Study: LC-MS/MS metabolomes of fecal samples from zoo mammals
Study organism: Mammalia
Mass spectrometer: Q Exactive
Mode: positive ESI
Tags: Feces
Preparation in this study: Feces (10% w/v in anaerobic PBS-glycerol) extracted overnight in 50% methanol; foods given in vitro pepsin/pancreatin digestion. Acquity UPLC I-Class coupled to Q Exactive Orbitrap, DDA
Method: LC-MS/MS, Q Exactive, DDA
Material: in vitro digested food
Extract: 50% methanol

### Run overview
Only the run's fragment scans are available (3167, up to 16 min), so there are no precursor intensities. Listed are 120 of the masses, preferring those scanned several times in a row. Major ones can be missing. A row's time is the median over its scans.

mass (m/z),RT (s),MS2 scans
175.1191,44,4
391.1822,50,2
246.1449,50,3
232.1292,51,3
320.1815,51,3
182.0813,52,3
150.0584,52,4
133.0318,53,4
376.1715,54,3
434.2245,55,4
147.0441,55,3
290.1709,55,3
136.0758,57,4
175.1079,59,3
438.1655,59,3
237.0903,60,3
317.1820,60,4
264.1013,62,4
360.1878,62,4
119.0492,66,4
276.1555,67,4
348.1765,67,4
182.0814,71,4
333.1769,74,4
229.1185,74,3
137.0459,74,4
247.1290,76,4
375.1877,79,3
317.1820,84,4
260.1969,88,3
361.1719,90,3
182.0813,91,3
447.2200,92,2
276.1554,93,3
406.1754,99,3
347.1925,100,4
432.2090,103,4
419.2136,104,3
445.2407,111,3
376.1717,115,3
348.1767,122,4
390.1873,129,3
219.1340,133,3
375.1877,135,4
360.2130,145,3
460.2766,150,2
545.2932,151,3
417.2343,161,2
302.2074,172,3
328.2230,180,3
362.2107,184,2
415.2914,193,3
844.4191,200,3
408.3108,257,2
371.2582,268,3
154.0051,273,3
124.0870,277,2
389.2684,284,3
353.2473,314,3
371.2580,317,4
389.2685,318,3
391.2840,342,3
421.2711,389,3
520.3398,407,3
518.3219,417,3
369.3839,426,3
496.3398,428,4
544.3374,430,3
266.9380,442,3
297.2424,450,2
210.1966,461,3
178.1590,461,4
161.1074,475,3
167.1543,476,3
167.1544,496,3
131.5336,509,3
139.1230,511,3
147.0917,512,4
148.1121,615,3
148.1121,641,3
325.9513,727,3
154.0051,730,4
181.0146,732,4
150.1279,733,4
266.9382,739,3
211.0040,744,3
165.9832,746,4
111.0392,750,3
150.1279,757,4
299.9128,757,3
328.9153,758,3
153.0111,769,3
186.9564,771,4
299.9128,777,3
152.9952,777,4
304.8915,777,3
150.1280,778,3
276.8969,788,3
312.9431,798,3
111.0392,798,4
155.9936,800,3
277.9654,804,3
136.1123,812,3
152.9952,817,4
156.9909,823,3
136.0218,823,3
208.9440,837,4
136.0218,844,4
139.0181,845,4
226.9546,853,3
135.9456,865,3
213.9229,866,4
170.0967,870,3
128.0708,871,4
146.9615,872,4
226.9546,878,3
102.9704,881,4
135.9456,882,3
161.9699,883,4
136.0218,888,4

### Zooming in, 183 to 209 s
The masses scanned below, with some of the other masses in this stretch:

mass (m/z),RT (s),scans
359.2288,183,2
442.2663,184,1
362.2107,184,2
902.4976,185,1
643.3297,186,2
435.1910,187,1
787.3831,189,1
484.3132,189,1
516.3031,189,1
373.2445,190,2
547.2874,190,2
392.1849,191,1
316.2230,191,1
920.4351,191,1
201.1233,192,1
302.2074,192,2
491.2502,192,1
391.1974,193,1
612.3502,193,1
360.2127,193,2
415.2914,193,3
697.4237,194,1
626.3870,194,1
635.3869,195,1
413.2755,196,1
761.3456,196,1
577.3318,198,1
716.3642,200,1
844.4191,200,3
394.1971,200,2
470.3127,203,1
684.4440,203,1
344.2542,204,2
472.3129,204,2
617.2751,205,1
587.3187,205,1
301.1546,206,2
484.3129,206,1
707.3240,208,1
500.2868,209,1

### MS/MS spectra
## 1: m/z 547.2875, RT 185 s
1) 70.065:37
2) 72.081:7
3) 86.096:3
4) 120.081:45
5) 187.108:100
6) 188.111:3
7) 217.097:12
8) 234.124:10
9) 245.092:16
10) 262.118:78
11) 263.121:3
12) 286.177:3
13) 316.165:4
Likely formula C26H38N6O7 ([M+H]+, ion C26H39N6O7+). Class: Polypeptides. This scan alone may not settle the call.
Peak assignments:
  316.165: C17H22N3O3+
  262.118: C13H16N3O3+
  245.092: C13H13N2O3+
  234.124: C12H16N3O2+
  217.097: C12H13N2O2+
  187.108: C8H15N2O3+
  120.081: C8H10N+
  72.081: C4H10N+
  70.065: C4H8N+

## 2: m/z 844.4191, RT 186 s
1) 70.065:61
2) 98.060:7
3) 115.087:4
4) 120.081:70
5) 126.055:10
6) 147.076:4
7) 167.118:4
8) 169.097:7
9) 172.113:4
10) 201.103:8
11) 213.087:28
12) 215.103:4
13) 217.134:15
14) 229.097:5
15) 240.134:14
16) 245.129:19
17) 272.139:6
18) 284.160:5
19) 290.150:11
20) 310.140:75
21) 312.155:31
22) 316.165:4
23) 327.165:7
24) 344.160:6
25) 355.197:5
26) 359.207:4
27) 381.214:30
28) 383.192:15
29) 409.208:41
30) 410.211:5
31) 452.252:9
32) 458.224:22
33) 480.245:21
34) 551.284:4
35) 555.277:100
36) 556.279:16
By mass alone: 169.097 C8H13N2O2+, 126.055 C6H8NO2+, 120.081 C8H10N+, 98.060 C5H8NO+, 70.065 C4H8N+.

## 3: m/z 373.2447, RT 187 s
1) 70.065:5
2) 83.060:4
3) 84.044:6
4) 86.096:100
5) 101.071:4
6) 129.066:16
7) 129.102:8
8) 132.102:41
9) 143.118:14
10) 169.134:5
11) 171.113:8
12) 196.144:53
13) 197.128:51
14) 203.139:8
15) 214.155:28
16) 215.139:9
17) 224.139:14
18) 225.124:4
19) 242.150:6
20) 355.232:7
Likely formula C17H32N4O5 ([M+H]+, ion C17H33N4O5+).
Possible structures for C17H32N4O5 [M+H]+ (probability):
  Gln-Ile-Leu, CCC(C)C(NC(=O)C(N)CCC(N)=O)C(=O)NC(CC(C)C)C(=O)O: 8%
  Gln-Leu-Ile, CCC(C)C(NC(=O)C(CC(C)C)NC(=O)C(N)CCC(N)=O)C(=O)O: 5%
  Gln-Leu-Leu, CC(C)CC(NC(=O)C(CC(C)C)NC(=O)C(N)CCC(N)=O)C(=O)O: 5%
  other: 82%
Peak assignments:
  242.150: C11H20N3O3+
  224.139: C11H18N3O2+
  215.139: C10H19N2O3+
  214.155: C10H20N3O2+
  203.139: C9H19N2O3+
  197.128: C10H17N2O2+
  196.144: C10H18N3O+
  171.113: C8H15N2O2+
  169.134: C9H17N2O+
  143.118: C7H15N2O+
  132.102: C6H14NO2+
  129.102: C6H13N2O+
  129.066: C5H9N2O2+
  101.071: C4H9N2O+
  86.096: C5H12N+
  84.044: C4H6NO+
  83.060: C4H7N2+
  70.065: C4H8N+

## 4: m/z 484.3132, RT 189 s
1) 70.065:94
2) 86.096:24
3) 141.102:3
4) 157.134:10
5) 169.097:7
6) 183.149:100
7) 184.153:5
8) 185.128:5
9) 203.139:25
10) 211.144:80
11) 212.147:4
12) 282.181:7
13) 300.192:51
Likely formula C23H41N5O6 ([M+H]+, ion C23H42N5O6+). Class: Polypeptides.
Possible structures for C23H41N5O6 [M+H]+ (probability):
  CCC(C)C(N)C(=O)N1CCCC1C(=O)NC(C)C(=O)NC(C(=O)NC(C)C(=O)O)C(C)CC (in silico): 9%
  CCC(C)C(NC(=O)C(C)NC(=O)C1CCCN1C(=O)C(N)CC(C)C)C(=O)NC(C)C(=O)O (in silico): 3%
  other: 88%
Peak assignments:
  300.192: C14H26N3O4+
  282.181: C14H24N3O3+
  211.144: C11H19N2O2+
  203.139: C9H19N2O3+
  185.128: C9H17N2O2+
  183.149: C10H19N2O+
  169.097: C8H13N2O2+
  157.134: C8H17N2O+
  86.096: C5H12N+
  70.065: C4H8N+

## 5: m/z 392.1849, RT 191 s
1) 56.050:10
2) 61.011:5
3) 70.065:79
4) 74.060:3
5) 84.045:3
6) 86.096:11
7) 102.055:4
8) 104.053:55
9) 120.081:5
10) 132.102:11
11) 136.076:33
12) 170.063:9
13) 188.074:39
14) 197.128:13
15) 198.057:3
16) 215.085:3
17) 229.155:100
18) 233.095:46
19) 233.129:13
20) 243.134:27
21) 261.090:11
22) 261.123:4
[M+H]+ of C16H29N3O6S; a weak lead is Met-Glu-Leu, CSCCC(N)C(=O)NC(CCC(=O)O)C(=O)NC(CC(C)C)C(=O)O or something close to it.
Possible structures for C16H29N3O6S [M+H]+ (probability):
  Met-Glu-Leu, CSCCC(N)C(=O)NC(CCC(=O)O)C(=O)NC(CC(C)C)C(=O)O: 8%
  Met-Glu-Ile, CCC(C)C(NC(=O)C(CCC(=O)O)NC(=O)C(N)CCSC)C(=O)O: 6%
  other: 86%
Peak assignments:
  261.123: C14H17N2O3+
  261.090: C10H17N2O4S+
  243.134: C11H19N2O4+
  233.095: C9H17N2O3S+
  229.155: C11H21N2O3+
  197.128: C10H17N2O2+
  188.074: C8H14NO2S+
  170.063: C8H12NOS+
  136.076: C8H10NO+
  132.102: C6H14NO2+
  120.081: C8H10N+
  104.053: C4H10NS+
  102.055: C4H8NO2+
  86.096: C5H12N+
  70.065: C4H8N+
  61.011: C2H5S+
  56.050: C3H6N+

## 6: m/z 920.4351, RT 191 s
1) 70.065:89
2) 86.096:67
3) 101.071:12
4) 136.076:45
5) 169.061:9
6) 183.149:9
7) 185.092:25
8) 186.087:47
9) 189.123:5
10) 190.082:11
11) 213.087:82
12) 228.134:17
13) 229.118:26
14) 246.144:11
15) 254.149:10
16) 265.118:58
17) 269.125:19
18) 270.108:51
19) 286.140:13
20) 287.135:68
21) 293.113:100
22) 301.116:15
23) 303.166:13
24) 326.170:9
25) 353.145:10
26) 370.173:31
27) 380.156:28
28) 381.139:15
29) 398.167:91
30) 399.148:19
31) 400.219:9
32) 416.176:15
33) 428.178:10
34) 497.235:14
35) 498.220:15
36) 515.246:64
Likely formula C41H61N9O15 ([M+H]+, ion C41H62N9O15+). Class: Polypeptides.
Peak assignments:
  515.246: C21H35N6O9+
  400.219: C17H30N5O6+
  353.145: C15H21N4O6+
  303.166: C12H23N4O5+
  301.116: C12H13N8O2+
  293.113: C14H17N2O5+
  287.135: C11H19N4O5+
  270.108: C11H16N3O5+
  269.125: C11H17N4O4+
  265.118: C13H17N2O4+
  254.149: C12H20N3O3+
  246.144: C10H20N3O4+
  229.118: C10H17N2O4+
  228.134: C10H18N3O3+
  213.087: C9H13N2O4+
  190.082: C6H12N3O4+
  189.123: C8H17N2O3+
  186.087: C7H12N3O3+
  185.092: C8H13N2O3+
  183.149: C10H19N2O+
  169.061: C7H9N2O3+
  136.076: C8H10NO+
  101.071: C4H9N2O+
  86.096: C5H12N+
  70.065: C4H8N+

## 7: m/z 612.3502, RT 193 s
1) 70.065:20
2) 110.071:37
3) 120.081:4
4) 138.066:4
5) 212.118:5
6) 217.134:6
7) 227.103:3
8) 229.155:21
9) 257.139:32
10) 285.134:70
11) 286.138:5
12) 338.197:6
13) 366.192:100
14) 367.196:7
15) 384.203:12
Likely formula C31H45N7O6 ([M+H]+, ion C31H46N7O6+).
Possible structures for C31H45N7O6 [M+H]+ (probability):
  CC(C)CC(NC(=O)C1CCCN1C(=O)C(NC(=O)C(Cc1cnc[nH]1)NC(=O)C(N)Cc1ccccc1)C(C)C)C(=O)O (in silico): 9%
  CCCC(NC(=O)C1CCCN1C(=O)C(Cc1ccccc1)NC(=O)C(N)Cc1cnc[nH]1)C(=O)NC(CC(C)C)C(=O)O (in silico): 4%
  CC(C)CC(NC(=O)C(NC(=O)C(Cc1cnc[nH]1)NC(=O)C(Cc1ccccc1)NC(=O)C1CCCN1)C(C)C)C(=O)O (in silico): 3%
  other: 84%
Peak assignments:
  384.203: C20H26N5O3+
  366.192: C20H24N5O2+
  285.134: C15H17N4O2+
  257.139: C14H17N4O+
  229.155: C11H21N2O3+
  217.134: C13H17N2O+
  212.118: C13H14N3+
  110.071: C5H8N3+
  70.065: C4H8N+

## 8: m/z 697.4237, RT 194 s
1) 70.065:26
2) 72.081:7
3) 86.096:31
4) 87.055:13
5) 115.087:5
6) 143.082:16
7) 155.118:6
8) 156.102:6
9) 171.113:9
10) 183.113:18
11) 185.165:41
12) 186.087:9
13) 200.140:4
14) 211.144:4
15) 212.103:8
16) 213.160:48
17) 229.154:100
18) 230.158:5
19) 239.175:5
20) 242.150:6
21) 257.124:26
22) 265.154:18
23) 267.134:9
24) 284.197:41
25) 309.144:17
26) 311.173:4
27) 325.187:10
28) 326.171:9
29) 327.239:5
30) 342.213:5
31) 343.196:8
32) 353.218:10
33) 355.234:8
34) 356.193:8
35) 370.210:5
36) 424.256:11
Tentative composition C32H57N8O9+. This ion alone may not settle the call.
Peak assignments:
  424.256: C20H34N5O5+
  356.193: C15H26N5O5+
  343.196: C14H31O9+
  327.239: C16H31N4O3+
  326.171: C15H24N3O5+
  311.173: C15H19N8+
  309.144: C15H21N2O5+
  284.197: C14H26N3O3+
  267.134: C13H19N2O4+
  265.154: C14H21N2O3+
  242.150: C11H20N3O3+
  239.175: C13H23N2O2+
  229.154: C11H21N2O3+
  213.160: C11H21N2O2+
  212.103: C9H14N3O3+
  211.144: C11H19N2O2+
  186.087: C7H12N3O3+
  185.165: C10H21N2O+
  183.113: C9H15N2O2+
  171.113: C8H15N2O2+
  156.102: C8H14NO2+
  155.118: C8H15N2O+
  143.082: C6H11N2O2+
  115.087: C5H11N2O+
  87.055: C3H7N2O+
  86.096: C5H12N+
  72.081: C4H10N+
  70.065: C4H8N+

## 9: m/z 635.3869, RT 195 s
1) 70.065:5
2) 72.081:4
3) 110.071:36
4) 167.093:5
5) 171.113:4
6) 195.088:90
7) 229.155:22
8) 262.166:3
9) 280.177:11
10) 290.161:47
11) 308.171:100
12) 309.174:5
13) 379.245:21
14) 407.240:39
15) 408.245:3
Likely formula C30H50N8O7 ([M+H]+, ion C30H51N8O7+).
Possible structures for C30H50N8O7 [M+H]+ (probability):
  CCC(C)C(NC(=O)C1CCCN1C(=O)C(NC(=O)C(Cc1cnc[nH]1)NC(=O)C(C)NC(=O)C(N)C(C)C)C(C)C)C(=O)O (in silico): 15%
  other: 85%
Peak assignments:
  407.240: C19H31N6O4+
  308.171: C14H22N5O3+
  290.161: C14H20N5O2+
  280.177: C13H22N5O2+
  229.155: C11H21N2O3+
  195.088: C8H11N4O2+
  171.113: C8H15N2O2+
  167.093: C7H11N4O+
  110.071: C5H8N3+
  72.081: C4H10N+
  70.065: C4H8N+

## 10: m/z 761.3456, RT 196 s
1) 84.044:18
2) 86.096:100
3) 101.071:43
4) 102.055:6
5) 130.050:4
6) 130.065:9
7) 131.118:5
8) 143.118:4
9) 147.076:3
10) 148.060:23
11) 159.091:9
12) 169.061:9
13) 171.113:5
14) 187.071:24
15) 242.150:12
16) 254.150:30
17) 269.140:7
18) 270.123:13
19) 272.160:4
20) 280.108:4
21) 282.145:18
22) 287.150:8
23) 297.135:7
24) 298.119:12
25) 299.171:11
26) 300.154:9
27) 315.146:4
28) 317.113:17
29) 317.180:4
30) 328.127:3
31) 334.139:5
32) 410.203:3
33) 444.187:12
By mass alone: 169.061 C7H9N2O3+, 159.091 C10H11N2+, 148.060 C5H10NO4+, 131.118 C6H15N2O+, 130.065 C9H8N+, 102.055 C4H8NO2+, 101.071 C4H9N2O+, 86.096 C5H12N+, 84.044 C4H6NO+.

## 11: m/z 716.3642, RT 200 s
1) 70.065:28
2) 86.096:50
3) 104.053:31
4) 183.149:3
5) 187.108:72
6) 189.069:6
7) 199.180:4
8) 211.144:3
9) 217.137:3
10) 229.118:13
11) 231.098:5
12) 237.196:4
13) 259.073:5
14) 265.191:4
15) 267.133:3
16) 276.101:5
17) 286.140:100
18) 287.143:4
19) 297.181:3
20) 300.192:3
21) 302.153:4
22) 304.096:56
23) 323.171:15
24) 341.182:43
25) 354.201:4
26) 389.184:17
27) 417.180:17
Likely formula C31H53N7O10S ([M+H]+, ion C31H54N7O10S+). Class: Carboxylic acids and derivatives. This scan alone may not settle the call.
Peak assignments:
  341.182: C15H25N4O5+
  286.140: C12H20N3O5+
  229.118: C10H17N2O4+
  187.108: C8H15N2O3+
  104.053: C4H10NS+
  86.096: C5H12N+
  70.065: C4H8N+

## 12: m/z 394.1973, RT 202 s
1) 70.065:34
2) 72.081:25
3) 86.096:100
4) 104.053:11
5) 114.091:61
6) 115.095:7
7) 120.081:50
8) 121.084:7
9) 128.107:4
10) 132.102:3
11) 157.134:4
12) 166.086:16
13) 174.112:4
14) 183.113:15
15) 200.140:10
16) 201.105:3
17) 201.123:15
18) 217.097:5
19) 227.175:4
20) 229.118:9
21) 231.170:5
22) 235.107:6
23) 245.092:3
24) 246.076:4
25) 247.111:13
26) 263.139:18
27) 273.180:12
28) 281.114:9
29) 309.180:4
Likely formula C19H27N3O6 ([M+H]+, ion C19H28N3O6+).
Possible structures for C19H27N3O6 [M+H]+ (probability):
  Ile-Asp-Phe, CCC(C)C(N)C(=O)NC(CC(=O)O)C(=O)NC(Cc1ccccc1)C(=O)O: 20%
  Leu-Asp-Phe, CC(C)CC(N)C(=O)NC(CC(=O)O)C(=O)NC(Cc1ccccc1)C(=O)O: 11%
  other: 69%
Peak assignments:
  309.180: C16H25N2O4+ (C3H3NO2 lost)
  281.114: C13H17N2O5+
  273.180: C13H25N2O4+
  263.139: C14H19N2O3+
  247.111: C18H15O+
  246.076: C13H12NO4+
  235.107: C12H15N2O3+
  231.170: C11H23N2O3+
  229.118: C10H17N2O4+
  217.097: C12H13N2O2+
  201.123: C9H17N2O3+
  200.140: C9H18N3O2+
  183.113: C9H15N2O2+
  166.086: C9H12NO2+
  128.107: C7H14NO+
  120.081: C8H10N+
  114.091: C6H12NO+
  86.096: C5H12N+
  72.081: C4H10N+
  70.065: C4H8N+

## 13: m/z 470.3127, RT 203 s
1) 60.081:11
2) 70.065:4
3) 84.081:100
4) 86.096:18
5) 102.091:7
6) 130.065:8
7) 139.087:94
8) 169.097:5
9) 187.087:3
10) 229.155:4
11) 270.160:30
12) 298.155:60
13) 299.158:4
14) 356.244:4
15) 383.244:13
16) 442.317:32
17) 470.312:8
Tentative formulas, best first: C26H40N5O3+ 0.42. Precursor loses CO to 442.317. By mass alone: 169.097 C8H13N2O2+, 139.087 C7H11N2O+, 130.065 C9H8N+, 102.091 C5H12NO+, 86.096 C5H12N+, 84.081 C5H10N+, 60.081 C3H10N+.

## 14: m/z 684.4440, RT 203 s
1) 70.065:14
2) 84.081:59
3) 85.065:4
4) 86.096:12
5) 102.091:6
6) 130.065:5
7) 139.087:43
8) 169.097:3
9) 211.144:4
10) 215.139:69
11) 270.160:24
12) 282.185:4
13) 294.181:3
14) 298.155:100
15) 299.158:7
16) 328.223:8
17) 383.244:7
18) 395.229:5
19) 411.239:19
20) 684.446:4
Tentative formulas, best first: C35H62N3O10+ 0.31. By mass alone: 139.087 C7H11N2O+, 102.091 C5H12NO+, 86.096 C5H12N+, 84.081 C5H10N+, 70.065 C4H8N+.

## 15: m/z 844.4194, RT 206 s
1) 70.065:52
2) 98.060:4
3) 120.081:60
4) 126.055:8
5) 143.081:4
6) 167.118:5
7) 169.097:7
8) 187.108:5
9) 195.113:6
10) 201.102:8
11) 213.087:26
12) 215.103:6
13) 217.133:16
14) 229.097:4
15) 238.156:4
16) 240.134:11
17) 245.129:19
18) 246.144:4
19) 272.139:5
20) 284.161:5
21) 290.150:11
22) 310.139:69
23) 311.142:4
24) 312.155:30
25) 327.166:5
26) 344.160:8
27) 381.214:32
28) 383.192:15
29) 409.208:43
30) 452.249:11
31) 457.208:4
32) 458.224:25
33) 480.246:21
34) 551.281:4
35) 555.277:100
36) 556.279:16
By mass alone: 169.097 C8H13N2O2+, 126.055 C6H8NO2+, 120.081 C8H10N+, 70.065 C4H8N+.

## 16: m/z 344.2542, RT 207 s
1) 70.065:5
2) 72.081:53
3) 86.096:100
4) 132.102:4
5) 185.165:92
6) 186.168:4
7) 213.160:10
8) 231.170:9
Likely formula C17H33N3O4 ([M+H]+, ion C17H34N3O4+). Class: Polypeptides.
Possible structures for C17H33N3O4 [M+H]+ (probability):
  Val-Ile-Ile, CCC(C)C(NC(=O)C(NC(=O)C(N)C(C)C)C(C)CC)C(=O)O: 6%
  Val-Ile-Leu, CCC(C)C(NC(=O)C(N)C(C)C)C(=O)NC(CC(C)C)C(=O)O: 4%
  Val-Leu-Ile, CCC(C)C(NC(=O)C(CC(C)C)NC(=O)C(N)C(C)C)C(=O)O: 3%
  other: 87%
Peak assignments:
  231.170: C11H23N2O3+
  213.160: C11H21N2O2+
  185.165: C10H21N2O+
  132.102: C6H14NO2+
  86.096: C5H12N+
  72.081: C4H10N+
  70.065: C4H8N+

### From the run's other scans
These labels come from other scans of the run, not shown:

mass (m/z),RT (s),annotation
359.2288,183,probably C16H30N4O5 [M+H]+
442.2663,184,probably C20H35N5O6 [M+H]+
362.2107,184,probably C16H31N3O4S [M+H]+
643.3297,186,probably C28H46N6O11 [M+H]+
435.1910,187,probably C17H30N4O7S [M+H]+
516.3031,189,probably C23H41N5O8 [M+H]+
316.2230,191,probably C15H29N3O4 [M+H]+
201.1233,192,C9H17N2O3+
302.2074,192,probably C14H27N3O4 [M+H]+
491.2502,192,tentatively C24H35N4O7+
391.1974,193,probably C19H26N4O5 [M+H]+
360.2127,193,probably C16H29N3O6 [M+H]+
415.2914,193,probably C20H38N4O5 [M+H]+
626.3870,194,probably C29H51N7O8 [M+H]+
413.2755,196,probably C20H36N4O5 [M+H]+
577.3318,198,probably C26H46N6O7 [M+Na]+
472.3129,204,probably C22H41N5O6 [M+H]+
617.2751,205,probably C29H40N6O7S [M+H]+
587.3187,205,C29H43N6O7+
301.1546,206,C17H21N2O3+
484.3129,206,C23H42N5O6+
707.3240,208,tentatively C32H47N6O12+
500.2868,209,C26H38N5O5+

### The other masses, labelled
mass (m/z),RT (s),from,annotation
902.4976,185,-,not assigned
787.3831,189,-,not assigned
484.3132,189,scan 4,probably C23H41N5O6 [M+H]+
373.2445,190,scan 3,probably C17H32N4O5 [M+H]+
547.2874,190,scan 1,probably C26H38N6O7 [M+H]+
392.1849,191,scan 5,"tentatively Met-Glu-Leu or an isomer, C16H29N3O6S [M+H]+"
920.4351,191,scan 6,probably C41H61N9O15 [M+H]+
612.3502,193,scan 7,probably C31H45N7O6 [M+H]+
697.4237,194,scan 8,tentatively C32H57N8O9+
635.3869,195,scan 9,probably C30H50N8O7 [M+H]+
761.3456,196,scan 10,not assigned
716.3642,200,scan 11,probably C31H53N7O10S [M+H]+
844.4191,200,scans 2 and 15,not assigned
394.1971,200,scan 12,probably C19H27N3O6 [M+H]+
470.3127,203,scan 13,not assigned
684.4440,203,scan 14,not assigned
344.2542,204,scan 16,probably C17H33N3O4 [M+H]+